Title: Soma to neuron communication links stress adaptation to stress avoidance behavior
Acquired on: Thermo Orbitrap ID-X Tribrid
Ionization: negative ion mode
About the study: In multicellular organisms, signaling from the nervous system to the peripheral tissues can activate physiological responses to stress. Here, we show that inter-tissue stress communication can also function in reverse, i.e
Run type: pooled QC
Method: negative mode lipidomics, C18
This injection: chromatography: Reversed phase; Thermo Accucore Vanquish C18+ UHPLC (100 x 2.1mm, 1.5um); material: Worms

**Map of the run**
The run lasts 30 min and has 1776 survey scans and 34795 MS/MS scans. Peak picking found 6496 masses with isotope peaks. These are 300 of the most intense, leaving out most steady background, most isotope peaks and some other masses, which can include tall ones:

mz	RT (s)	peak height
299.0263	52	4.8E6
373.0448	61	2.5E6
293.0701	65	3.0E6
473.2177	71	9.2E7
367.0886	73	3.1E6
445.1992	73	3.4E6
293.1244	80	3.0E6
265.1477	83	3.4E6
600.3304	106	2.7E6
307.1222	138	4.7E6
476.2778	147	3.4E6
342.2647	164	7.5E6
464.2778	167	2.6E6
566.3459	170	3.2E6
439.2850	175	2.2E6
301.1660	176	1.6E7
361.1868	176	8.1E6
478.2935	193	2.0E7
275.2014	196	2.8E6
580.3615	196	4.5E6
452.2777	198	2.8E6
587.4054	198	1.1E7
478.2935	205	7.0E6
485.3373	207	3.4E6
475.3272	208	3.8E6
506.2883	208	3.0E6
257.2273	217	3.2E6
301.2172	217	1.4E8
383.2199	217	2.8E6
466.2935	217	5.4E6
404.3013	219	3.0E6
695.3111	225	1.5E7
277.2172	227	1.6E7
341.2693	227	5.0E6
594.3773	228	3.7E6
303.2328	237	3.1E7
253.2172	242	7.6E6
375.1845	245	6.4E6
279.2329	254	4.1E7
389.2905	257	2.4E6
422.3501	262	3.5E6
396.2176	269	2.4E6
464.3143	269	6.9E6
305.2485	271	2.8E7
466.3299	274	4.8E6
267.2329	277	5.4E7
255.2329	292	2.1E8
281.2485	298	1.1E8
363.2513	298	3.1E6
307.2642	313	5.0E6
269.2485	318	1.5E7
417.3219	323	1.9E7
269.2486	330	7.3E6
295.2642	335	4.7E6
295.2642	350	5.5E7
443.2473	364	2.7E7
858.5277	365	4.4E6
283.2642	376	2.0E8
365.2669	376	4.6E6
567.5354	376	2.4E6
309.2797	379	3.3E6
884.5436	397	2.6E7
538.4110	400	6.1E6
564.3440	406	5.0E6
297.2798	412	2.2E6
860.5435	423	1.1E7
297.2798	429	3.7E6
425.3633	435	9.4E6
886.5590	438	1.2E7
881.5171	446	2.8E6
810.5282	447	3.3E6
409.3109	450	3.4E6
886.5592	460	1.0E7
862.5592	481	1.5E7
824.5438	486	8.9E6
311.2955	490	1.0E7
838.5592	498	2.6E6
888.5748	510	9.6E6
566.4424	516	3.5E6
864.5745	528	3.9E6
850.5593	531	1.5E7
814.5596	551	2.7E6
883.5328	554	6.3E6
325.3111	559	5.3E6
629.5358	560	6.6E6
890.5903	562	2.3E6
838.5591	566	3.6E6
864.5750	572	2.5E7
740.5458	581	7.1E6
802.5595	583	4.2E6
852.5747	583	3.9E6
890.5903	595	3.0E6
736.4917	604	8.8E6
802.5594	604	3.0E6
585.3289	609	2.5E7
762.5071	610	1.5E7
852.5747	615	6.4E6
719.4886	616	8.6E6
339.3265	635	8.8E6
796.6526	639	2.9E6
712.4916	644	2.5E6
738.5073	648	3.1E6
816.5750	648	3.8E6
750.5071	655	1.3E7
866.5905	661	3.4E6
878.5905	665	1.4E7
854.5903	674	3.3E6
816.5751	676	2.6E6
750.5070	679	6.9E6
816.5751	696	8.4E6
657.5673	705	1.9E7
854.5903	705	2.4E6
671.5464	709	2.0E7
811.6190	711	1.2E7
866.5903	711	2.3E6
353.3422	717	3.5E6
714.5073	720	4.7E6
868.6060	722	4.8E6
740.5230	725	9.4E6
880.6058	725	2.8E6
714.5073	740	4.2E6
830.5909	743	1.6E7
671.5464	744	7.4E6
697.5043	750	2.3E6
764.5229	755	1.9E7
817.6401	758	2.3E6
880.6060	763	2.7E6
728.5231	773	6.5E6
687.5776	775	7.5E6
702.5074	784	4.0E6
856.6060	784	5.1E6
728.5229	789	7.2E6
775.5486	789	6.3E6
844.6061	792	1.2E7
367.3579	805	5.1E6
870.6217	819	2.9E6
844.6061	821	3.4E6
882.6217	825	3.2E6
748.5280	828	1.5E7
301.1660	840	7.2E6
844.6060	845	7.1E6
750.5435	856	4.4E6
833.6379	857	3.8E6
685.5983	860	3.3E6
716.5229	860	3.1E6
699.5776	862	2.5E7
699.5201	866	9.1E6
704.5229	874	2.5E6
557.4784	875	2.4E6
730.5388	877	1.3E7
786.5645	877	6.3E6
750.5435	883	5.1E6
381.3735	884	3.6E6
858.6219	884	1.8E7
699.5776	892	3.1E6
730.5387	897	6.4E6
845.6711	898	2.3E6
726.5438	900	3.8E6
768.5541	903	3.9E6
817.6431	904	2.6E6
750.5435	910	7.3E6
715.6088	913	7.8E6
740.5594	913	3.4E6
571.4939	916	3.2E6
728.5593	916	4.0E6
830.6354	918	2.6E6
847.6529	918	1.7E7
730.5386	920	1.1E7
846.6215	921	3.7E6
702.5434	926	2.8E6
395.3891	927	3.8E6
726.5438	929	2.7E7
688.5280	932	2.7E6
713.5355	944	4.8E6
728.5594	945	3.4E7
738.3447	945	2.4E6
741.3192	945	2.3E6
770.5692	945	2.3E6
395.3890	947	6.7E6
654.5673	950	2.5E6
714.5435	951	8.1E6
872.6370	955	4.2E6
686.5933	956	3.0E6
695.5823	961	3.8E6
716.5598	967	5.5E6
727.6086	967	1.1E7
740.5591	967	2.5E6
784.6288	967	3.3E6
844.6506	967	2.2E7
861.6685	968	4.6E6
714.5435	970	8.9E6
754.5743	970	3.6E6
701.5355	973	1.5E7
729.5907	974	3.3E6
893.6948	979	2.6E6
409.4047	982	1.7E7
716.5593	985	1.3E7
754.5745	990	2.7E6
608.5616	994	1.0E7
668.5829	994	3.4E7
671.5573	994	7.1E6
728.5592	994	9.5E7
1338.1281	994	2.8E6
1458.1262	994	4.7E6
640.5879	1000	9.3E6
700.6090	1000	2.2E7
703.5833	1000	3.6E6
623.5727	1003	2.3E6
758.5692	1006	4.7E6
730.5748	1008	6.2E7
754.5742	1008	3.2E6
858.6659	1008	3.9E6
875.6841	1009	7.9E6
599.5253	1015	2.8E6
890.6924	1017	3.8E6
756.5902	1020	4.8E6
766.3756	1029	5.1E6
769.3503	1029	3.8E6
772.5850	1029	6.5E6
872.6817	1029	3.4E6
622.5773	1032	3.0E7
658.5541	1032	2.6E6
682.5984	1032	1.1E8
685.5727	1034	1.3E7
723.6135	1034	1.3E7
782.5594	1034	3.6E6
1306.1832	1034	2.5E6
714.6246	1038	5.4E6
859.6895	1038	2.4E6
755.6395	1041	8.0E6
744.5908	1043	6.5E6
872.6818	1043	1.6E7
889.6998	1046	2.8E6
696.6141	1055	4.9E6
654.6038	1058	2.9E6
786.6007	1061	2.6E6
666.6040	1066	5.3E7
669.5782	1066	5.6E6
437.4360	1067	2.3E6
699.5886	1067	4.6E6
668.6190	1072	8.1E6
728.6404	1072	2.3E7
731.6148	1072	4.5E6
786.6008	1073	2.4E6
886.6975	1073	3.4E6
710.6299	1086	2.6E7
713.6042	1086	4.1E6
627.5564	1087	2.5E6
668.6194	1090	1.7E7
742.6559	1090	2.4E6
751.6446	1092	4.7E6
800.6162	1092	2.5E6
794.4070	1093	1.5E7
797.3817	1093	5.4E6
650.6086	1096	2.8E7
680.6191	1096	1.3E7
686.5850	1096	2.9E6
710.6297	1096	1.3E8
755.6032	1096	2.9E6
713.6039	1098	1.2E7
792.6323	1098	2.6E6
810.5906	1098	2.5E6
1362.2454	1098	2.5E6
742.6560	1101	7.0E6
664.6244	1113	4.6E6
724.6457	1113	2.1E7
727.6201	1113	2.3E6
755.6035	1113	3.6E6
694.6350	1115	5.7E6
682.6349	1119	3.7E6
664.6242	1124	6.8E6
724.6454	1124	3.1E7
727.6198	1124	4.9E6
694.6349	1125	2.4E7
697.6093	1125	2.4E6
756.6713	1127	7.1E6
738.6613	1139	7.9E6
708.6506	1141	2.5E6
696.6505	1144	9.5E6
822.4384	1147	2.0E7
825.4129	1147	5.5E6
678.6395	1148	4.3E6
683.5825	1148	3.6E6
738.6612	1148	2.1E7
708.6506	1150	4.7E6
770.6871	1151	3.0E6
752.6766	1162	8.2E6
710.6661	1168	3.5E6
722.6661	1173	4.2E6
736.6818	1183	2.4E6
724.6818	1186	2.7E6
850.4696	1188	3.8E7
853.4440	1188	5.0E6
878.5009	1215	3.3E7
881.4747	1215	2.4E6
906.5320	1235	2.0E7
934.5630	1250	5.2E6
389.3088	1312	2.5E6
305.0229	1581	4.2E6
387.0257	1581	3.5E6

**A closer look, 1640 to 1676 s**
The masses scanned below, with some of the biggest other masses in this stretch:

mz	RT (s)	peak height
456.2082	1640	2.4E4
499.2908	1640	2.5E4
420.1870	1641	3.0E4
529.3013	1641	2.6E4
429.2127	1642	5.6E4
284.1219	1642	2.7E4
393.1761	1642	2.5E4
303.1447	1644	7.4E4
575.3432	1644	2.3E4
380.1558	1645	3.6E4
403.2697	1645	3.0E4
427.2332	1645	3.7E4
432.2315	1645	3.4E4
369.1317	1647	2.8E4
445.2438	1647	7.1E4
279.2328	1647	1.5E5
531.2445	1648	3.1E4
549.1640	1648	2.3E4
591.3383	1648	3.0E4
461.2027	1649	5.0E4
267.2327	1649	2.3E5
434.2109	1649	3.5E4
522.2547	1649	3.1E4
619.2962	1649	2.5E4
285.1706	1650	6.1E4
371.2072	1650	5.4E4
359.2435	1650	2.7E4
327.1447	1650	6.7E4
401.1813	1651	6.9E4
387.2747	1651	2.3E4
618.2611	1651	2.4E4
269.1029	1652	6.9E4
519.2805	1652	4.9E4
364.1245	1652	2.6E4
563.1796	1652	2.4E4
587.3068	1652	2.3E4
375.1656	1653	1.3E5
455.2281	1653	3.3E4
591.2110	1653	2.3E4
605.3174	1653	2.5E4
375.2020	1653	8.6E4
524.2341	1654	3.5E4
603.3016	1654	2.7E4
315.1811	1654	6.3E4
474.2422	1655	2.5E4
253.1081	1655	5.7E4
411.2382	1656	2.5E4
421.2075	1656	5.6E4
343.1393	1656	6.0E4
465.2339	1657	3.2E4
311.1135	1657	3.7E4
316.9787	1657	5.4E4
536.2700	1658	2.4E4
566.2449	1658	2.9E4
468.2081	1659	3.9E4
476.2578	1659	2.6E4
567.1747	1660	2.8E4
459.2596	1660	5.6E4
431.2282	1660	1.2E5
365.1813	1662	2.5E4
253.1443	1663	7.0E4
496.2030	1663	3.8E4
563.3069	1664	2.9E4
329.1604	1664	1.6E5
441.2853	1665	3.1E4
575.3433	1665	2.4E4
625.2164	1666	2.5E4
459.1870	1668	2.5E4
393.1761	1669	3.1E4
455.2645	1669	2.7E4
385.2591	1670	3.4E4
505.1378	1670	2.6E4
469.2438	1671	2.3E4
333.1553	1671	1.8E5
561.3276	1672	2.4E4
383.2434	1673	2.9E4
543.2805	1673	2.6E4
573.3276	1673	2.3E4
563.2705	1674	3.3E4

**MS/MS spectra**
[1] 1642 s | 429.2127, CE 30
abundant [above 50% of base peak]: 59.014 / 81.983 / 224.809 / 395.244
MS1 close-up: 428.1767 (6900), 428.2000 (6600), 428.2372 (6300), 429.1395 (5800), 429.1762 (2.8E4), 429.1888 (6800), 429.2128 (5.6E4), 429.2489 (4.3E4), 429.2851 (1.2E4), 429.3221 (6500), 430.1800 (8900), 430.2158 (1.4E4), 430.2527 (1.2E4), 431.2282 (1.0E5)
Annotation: Ion formula probably C21H33O9-. This scan alone may not settle the call. Much of the strong signal is not assigned to this ion. The spectrum may be mixed.

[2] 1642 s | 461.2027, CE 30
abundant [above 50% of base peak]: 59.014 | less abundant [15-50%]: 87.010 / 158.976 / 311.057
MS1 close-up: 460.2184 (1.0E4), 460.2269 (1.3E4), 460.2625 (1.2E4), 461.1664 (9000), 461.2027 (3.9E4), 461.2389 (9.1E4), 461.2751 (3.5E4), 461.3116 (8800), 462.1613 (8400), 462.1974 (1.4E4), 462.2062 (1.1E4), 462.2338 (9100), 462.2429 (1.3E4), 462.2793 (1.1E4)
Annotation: Ion formula probably C21H33O11-. The spectrum may be mixed.
Peaks: 59.014 = C2H3O2- | 87.010 = C3H3O3-

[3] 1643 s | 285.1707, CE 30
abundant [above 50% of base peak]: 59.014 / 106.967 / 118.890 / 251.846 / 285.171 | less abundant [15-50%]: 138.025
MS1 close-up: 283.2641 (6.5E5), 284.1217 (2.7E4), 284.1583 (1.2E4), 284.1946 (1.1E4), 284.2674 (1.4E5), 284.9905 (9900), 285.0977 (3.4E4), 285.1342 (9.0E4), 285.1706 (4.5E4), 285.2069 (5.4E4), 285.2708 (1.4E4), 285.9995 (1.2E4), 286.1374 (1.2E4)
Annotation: Ion formula probably C15H25O5-. This scan alone may not settle the call. The spectrum may be mixed.

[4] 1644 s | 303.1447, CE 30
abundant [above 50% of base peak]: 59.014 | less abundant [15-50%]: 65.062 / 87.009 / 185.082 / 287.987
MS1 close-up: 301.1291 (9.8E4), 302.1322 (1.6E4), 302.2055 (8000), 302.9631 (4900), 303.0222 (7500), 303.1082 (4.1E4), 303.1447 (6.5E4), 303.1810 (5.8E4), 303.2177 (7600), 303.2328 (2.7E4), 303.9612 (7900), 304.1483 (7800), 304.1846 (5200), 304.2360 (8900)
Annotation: Ion formula probably C14H23O7-. The spectrum may be mixed.
Peaks: 59.014 = C2H3O2- | 87.009 = C3H3O3- | 185.082 = C9H13O4-

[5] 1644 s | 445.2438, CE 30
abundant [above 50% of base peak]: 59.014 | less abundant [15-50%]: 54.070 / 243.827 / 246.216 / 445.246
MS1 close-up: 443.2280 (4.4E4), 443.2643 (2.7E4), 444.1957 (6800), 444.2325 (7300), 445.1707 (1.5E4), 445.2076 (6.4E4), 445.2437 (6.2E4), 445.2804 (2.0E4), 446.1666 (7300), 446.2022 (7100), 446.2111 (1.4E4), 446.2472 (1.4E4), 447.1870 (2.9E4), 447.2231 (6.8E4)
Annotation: Ion formula probably C22H37O9-. This scan alone may not settle the call. The spectrum may be mixed.
Peaks: 59.014 = C2H3O2- | 445.246 = precursor

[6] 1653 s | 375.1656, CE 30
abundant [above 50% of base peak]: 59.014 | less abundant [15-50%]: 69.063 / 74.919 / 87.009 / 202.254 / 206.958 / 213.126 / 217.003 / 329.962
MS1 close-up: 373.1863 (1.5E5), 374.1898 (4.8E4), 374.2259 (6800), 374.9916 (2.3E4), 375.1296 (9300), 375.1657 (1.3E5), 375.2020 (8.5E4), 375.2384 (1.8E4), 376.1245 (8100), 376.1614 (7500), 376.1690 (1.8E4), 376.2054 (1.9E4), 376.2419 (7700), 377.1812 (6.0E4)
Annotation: The ion is C17H27O9-. Another ion of the same compound would help confirm this.
Peaks: 59.014 = C2H3O2- | 87.009 = C3H3O3-

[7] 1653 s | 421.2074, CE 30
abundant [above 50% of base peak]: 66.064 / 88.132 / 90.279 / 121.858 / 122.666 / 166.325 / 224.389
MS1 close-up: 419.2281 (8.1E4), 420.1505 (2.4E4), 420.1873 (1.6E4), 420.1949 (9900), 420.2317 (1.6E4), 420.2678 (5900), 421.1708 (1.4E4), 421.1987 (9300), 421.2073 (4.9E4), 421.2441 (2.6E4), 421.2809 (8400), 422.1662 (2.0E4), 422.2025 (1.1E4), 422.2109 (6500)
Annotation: Ion formula probably C19H33O10-. This scan alone may not settle the call. Much of the strong signal is not assigned to this ion. The spectrum may be mixed.

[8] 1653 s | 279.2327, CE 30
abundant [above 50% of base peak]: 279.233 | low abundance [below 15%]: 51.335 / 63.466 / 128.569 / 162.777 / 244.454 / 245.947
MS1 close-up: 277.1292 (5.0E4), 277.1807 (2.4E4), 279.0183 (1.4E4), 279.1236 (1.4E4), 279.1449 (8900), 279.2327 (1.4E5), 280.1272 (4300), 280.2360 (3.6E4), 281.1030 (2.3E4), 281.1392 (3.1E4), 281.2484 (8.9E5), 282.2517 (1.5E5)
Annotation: The ion is C18H31O2-. This scan alone may not settle the call.

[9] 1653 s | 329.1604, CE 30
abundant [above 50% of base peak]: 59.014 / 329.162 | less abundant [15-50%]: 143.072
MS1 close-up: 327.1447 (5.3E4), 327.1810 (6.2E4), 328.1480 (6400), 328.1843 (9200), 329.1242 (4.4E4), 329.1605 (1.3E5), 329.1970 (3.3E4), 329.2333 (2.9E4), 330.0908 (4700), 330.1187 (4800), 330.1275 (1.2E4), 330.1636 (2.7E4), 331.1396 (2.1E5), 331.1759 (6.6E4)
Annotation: The ion is C16H25O7-. This scan alone may not settle the call.
Peaks: 59.014 = C2H3O2- | 143.072 = C7H11O3- | 329.162 = precursor

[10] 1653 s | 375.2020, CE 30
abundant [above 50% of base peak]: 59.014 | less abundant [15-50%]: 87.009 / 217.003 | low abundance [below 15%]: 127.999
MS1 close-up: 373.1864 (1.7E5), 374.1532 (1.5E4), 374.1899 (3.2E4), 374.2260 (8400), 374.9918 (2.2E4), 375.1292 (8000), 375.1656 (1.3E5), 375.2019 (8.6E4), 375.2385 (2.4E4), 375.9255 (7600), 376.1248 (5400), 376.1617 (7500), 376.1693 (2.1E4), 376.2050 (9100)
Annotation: Ion formula probably C18H31O8-. The spectrum may be mixed.
Peaks: 59.014 = C2H3O2- | 87.009 = C3H3O3-

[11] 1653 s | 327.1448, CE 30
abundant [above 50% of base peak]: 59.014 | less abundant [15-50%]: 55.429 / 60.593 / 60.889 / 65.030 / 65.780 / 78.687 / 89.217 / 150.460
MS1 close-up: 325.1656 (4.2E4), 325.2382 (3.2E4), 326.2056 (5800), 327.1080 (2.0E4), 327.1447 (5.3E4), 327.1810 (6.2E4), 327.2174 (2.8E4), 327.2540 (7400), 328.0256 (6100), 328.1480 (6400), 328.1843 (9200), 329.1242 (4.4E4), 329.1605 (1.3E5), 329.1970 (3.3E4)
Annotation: Ion formula probably C16H23O7-. This scan alone may not settle the call. Much of the strong signal is not assigned to this ion. The spectrum may be mixed.

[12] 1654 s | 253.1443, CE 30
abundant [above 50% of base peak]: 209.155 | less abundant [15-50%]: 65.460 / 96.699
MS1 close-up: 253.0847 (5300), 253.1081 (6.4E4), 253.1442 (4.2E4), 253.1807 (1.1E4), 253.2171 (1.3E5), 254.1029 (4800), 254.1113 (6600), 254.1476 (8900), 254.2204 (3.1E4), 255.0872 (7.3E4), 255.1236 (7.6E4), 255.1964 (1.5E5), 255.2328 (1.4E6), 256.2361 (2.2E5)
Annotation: The ion is C14H21O4-. This scan alone may not settle the call. The spectrum may be mixed.
Peaks: 209.155 = C13H21O2-
Possible structures for C14H22O4 [M-H]- (probability): C=C1C(=O)OC(CCCCCCCC)C1C(=O)O: 0.23 | 4-methyl-2-octyl-5-oxo-2H-furan-3-carboxylic acid, CCCCCCCCC1OC(=O)C(C)=C1C(=O)O: 0.05 | none of these: 0.72

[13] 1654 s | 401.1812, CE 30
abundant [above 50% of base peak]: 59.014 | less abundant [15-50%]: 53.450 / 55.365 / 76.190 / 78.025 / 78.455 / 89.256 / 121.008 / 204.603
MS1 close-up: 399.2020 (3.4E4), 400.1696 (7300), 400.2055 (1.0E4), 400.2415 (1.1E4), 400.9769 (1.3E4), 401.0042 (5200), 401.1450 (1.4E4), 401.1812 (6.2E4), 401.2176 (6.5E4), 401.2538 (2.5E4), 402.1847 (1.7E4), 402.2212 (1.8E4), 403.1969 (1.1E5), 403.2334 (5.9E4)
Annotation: Ion formula probably C19H29O9-. Much of the strong signal is not assigned to this ion. The spectrum may be mixed.

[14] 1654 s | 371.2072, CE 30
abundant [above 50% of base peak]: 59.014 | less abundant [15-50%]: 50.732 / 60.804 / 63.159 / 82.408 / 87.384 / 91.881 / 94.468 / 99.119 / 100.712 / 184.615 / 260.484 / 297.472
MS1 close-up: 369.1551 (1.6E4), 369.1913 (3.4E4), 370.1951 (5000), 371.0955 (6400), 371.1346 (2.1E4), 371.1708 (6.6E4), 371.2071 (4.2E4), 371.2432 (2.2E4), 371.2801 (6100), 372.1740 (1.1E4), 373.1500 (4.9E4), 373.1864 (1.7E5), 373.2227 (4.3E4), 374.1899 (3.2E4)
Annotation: The ion is C19H31O7-. Much of the strong signal is not assigned to this ion. The spectrum may be mixed.

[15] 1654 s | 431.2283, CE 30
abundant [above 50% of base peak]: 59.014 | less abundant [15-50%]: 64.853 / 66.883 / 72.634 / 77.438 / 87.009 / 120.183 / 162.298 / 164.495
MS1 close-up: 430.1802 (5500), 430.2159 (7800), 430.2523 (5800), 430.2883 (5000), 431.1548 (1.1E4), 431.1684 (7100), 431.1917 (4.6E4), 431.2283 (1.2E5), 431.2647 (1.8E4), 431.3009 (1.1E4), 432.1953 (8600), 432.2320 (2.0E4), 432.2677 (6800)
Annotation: Ion formula probably C21H35O9-. Much of the strong signal is not assigned to this ion.

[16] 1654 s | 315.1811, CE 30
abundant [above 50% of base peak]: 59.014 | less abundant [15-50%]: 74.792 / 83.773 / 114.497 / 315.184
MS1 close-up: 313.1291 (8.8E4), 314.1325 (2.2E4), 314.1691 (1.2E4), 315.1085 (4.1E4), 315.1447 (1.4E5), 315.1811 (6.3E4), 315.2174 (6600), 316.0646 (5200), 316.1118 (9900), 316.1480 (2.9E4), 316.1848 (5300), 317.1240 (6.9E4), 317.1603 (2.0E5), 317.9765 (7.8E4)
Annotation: The ion is C16H27O6-. This scan alone may not settle the call. The spectrum may be mixed.
Peaks: 59.014 = C2H3O2- | 315.184 = precursor

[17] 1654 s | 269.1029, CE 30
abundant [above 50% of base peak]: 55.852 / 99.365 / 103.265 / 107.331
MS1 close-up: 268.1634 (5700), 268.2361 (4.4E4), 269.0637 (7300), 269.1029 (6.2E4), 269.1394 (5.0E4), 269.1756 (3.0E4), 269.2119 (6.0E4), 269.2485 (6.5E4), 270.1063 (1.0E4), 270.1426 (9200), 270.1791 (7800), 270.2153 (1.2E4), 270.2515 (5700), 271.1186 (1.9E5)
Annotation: The ion is C13H17O6-. This scan alone may not settle the call. The spectrum may be mixed.

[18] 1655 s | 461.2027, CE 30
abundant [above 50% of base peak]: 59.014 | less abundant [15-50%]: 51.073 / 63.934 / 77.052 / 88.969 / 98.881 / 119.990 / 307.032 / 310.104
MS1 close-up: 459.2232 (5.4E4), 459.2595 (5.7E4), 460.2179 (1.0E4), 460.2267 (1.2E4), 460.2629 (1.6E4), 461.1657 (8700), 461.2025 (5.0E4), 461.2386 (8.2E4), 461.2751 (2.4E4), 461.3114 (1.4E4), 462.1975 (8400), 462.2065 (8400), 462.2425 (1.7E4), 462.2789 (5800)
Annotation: Ion formula probably C21H33O11-. This scan alone may not settle the call. The spectrum may be mixed.

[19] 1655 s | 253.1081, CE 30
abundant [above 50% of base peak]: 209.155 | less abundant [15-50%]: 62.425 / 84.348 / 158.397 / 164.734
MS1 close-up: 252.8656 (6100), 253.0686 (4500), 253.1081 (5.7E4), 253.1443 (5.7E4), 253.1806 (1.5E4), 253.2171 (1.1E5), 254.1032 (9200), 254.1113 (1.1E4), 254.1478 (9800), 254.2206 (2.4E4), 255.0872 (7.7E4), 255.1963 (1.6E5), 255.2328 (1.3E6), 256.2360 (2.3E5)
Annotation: Ion formula probably C13H17O5-. Another ion of the same compound would help confirm this. The spectrum may be mixed.

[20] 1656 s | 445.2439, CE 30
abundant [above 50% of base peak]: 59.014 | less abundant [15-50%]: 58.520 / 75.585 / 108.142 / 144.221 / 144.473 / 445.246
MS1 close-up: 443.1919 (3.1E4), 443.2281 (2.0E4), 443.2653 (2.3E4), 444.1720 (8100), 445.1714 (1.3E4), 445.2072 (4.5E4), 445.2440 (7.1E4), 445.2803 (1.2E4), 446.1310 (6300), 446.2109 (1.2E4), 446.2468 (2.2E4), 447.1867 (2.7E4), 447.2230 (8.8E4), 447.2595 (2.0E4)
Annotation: Ion formula probably C22H37O9-. This scan alone may not settle the call. Much of the strong signal is not assigned to this ion.

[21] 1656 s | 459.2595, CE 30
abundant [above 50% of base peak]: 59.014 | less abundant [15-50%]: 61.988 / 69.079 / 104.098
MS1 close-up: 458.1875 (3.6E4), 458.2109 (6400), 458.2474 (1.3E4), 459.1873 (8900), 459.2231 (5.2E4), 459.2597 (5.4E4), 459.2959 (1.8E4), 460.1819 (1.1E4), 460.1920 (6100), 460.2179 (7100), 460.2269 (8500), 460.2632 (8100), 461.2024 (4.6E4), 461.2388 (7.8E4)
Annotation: Ion formula probably C23H39O9-. This scan alone may not settle the call. Much of the strong signal is not assigned to this ion. The spectrum may be mixed.

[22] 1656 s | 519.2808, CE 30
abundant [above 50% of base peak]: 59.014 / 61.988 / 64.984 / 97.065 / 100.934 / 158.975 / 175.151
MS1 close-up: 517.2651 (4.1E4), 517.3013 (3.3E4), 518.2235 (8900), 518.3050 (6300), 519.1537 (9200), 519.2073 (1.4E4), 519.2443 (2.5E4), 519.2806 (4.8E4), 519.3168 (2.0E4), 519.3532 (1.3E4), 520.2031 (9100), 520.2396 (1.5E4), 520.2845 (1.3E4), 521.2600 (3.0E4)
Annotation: Ion formula probably C25H43O11-. Another ion of the same compound would help confirm this. Much of the strong signal is not assigned to this ion. The spectrum may be mixed.

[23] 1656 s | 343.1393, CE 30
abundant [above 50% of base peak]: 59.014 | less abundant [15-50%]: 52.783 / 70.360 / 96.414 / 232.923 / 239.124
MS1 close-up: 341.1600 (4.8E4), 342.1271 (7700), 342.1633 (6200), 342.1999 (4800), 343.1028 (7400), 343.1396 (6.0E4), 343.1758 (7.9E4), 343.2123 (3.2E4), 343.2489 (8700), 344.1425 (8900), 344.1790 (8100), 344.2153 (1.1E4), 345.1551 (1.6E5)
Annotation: Ion formula probably C16H23O8-. Much of the strong signal is not assigned to this ion. The spectrum may be mixed.

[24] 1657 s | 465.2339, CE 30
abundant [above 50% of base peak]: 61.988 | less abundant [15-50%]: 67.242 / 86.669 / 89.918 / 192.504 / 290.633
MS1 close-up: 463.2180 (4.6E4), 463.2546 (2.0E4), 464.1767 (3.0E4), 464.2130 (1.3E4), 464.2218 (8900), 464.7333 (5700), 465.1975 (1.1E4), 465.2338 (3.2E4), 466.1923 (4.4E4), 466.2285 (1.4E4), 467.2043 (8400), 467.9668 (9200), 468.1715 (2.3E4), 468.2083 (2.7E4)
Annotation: Ion formula probably C21H37O11-. Another ion of the same compound would help confirm this. Much of the strong signal is not assigned to this ion.

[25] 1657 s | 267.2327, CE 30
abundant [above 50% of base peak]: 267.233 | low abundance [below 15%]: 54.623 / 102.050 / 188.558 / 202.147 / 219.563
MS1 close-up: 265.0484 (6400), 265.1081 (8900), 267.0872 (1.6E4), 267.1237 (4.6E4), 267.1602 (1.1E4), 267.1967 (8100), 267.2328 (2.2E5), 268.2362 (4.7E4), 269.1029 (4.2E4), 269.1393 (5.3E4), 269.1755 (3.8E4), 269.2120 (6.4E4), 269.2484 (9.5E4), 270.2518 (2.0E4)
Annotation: The ion is C17H31O2-. This scan alone may not settle the call.

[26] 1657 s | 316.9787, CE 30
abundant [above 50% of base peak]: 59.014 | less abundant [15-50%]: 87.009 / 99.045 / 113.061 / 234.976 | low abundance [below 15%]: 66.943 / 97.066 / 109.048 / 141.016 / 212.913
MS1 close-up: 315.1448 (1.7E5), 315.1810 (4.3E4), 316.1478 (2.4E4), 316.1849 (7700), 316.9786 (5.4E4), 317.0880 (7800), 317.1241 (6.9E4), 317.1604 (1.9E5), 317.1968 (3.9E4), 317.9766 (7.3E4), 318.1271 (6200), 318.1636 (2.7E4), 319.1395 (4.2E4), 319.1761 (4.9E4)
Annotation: Reads as salt cluster ion (C2H11O9Na6-). The spectrum may be mixed.

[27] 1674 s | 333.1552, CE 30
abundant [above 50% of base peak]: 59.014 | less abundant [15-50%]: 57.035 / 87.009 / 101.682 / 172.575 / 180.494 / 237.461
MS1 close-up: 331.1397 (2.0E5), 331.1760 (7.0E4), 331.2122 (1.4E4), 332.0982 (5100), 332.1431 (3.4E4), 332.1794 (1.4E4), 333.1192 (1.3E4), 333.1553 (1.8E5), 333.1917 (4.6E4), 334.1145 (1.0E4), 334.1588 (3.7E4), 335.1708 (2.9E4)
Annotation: Ion formula probably C15H25O8-.
Peaks: 57.035 = C3H5O- | 59.014 = C2H3O2- | 87.009 = C3H3O3-

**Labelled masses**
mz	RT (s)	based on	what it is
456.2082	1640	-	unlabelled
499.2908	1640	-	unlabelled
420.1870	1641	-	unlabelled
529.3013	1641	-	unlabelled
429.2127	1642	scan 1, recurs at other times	tentatively C21H33O9- (the spectrum may be mixed) (perhaps background, or a peak's tail)
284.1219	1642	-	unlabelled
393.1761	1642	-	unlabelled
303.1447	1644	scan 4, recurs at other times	tentatively C14H23O7- (the spectrum may be mixed) (perhaps background, or a peak's tail)
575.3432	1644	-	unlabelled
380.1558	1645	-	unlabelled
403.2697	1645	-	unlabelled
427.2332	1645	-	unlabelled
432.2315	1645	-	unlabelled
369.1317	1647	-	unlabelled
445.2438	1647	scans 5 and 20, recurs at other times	tentatively C22H37O9- (the spectrum may be mixed) (perhaps background, or a peak's tail)
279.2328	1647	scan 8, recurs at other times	probably C18H31O2- (perhaps background, or a peak's tail)
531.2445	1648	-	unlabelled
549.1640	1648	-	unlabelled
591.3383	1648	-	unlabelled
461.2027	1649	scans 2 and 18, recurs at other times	tentatively C21H33O11- (the spectrum may be mixed) (perhaps background, or a peak's tail)
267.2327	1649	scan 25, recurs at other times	probably C17H31O2- (perhaps background, or a peak's tail)
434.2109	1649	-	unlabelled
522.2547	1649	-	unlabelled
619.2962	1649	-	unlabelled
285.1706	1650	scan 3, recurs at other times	tentatively C15H25O5- (the spectrum may be mixed) (perhaps background, or a peak's tail)
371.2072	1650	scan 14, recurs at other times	probably C19H31O7- (the spectrum may be mixed) (perhaps background, or a peak's tail)
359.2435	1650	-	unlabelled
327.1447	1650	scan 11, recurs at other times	tentatively C16H23O7- (the spectrum may be mixed) (perhaps background, or a peak's tail)
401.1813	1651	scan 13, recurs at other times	tentatively C19H29O9- (the spectrum may be mixed) (perhaps background, or a peak's tail)
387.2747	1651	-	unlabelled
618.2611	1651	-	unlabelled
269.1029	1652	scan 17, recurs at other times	probably C13H17O6- (the spectrum may be mixed) (perhaps background, or a peak's tail)
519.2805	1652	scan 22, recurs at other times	tentatively C25H43O11- (the spectrum may be mixed) (perhaps background, or a peak's tail)
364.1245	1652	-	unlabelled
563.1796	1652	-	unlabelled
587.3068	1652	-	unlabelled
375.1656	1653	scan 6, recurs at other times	probably C17H27O9- (perhaps background, or a peak's tail)
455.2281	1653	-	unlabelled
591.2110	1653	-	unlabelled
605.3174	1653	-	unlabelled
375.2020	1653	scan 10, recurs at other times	tentatively C18H31O8- (the spectrum may be mixed) (perhaps background, or a peak's tail)
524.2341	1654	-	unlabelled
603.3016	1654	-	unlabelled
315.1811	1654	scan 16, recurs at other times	probably C16H27O6- (the spectrum may be mixed) (perhaps background, or a peak's tail)
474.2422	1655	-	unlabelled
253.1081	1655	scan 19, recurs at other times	tentatively C13H17O5- (the spectrum may be mixed) (perhaps background, or a peak's tail)
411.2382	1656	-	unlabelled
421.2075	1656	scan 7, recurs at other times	tentatively C19H33O10- (the spectrum may be mixed) (perhaps background, or a peak's tail)
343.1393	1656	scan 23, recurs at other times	tentatively C16H23O8- (the spectrum may be mixed) (perhaps background, or a peak's tail)
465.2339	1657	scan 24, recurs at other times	tentatively C21H37O11- (the spectrum may be mixed) (perhaps background, or a peak's tail)
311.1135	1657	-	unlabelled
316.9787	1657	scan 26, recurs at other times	probably a salt cluster ion (perhaps background, or a peak's tail)
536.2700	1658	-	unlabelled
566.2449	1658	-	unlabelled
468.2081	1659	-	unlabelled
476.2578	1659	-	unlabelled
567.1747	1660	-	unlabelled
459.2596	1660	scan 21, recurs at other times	tentatively C23H39O9- (the spectrum may be mixed) (perhaps background, or a peak's tail)
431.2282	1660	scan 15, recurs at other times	tentatively C21H35O9- (the spectrum may be mixed) (perhaps background, or a peak's tail)
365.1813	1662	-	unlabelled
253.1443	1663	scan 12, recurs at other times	probably C14H21O4- (the spectrum may be mixed) (perhaps background, or a peak's tail)
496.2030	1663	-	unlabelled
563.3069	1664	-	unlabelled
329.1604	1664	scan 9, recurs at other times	probably C16H25O7- (perhaps background, or a peak's tail)
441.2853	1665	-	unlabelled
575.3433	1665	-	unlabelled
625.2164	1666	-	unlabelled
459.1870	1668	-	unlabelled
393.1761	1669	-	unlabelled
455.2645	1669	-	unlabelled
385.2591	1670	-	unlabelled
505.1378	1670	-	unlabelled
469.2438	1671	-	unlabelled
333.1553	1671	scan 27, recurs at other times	tentatively C15H25O8- (perhaps background, or a peak's tail)
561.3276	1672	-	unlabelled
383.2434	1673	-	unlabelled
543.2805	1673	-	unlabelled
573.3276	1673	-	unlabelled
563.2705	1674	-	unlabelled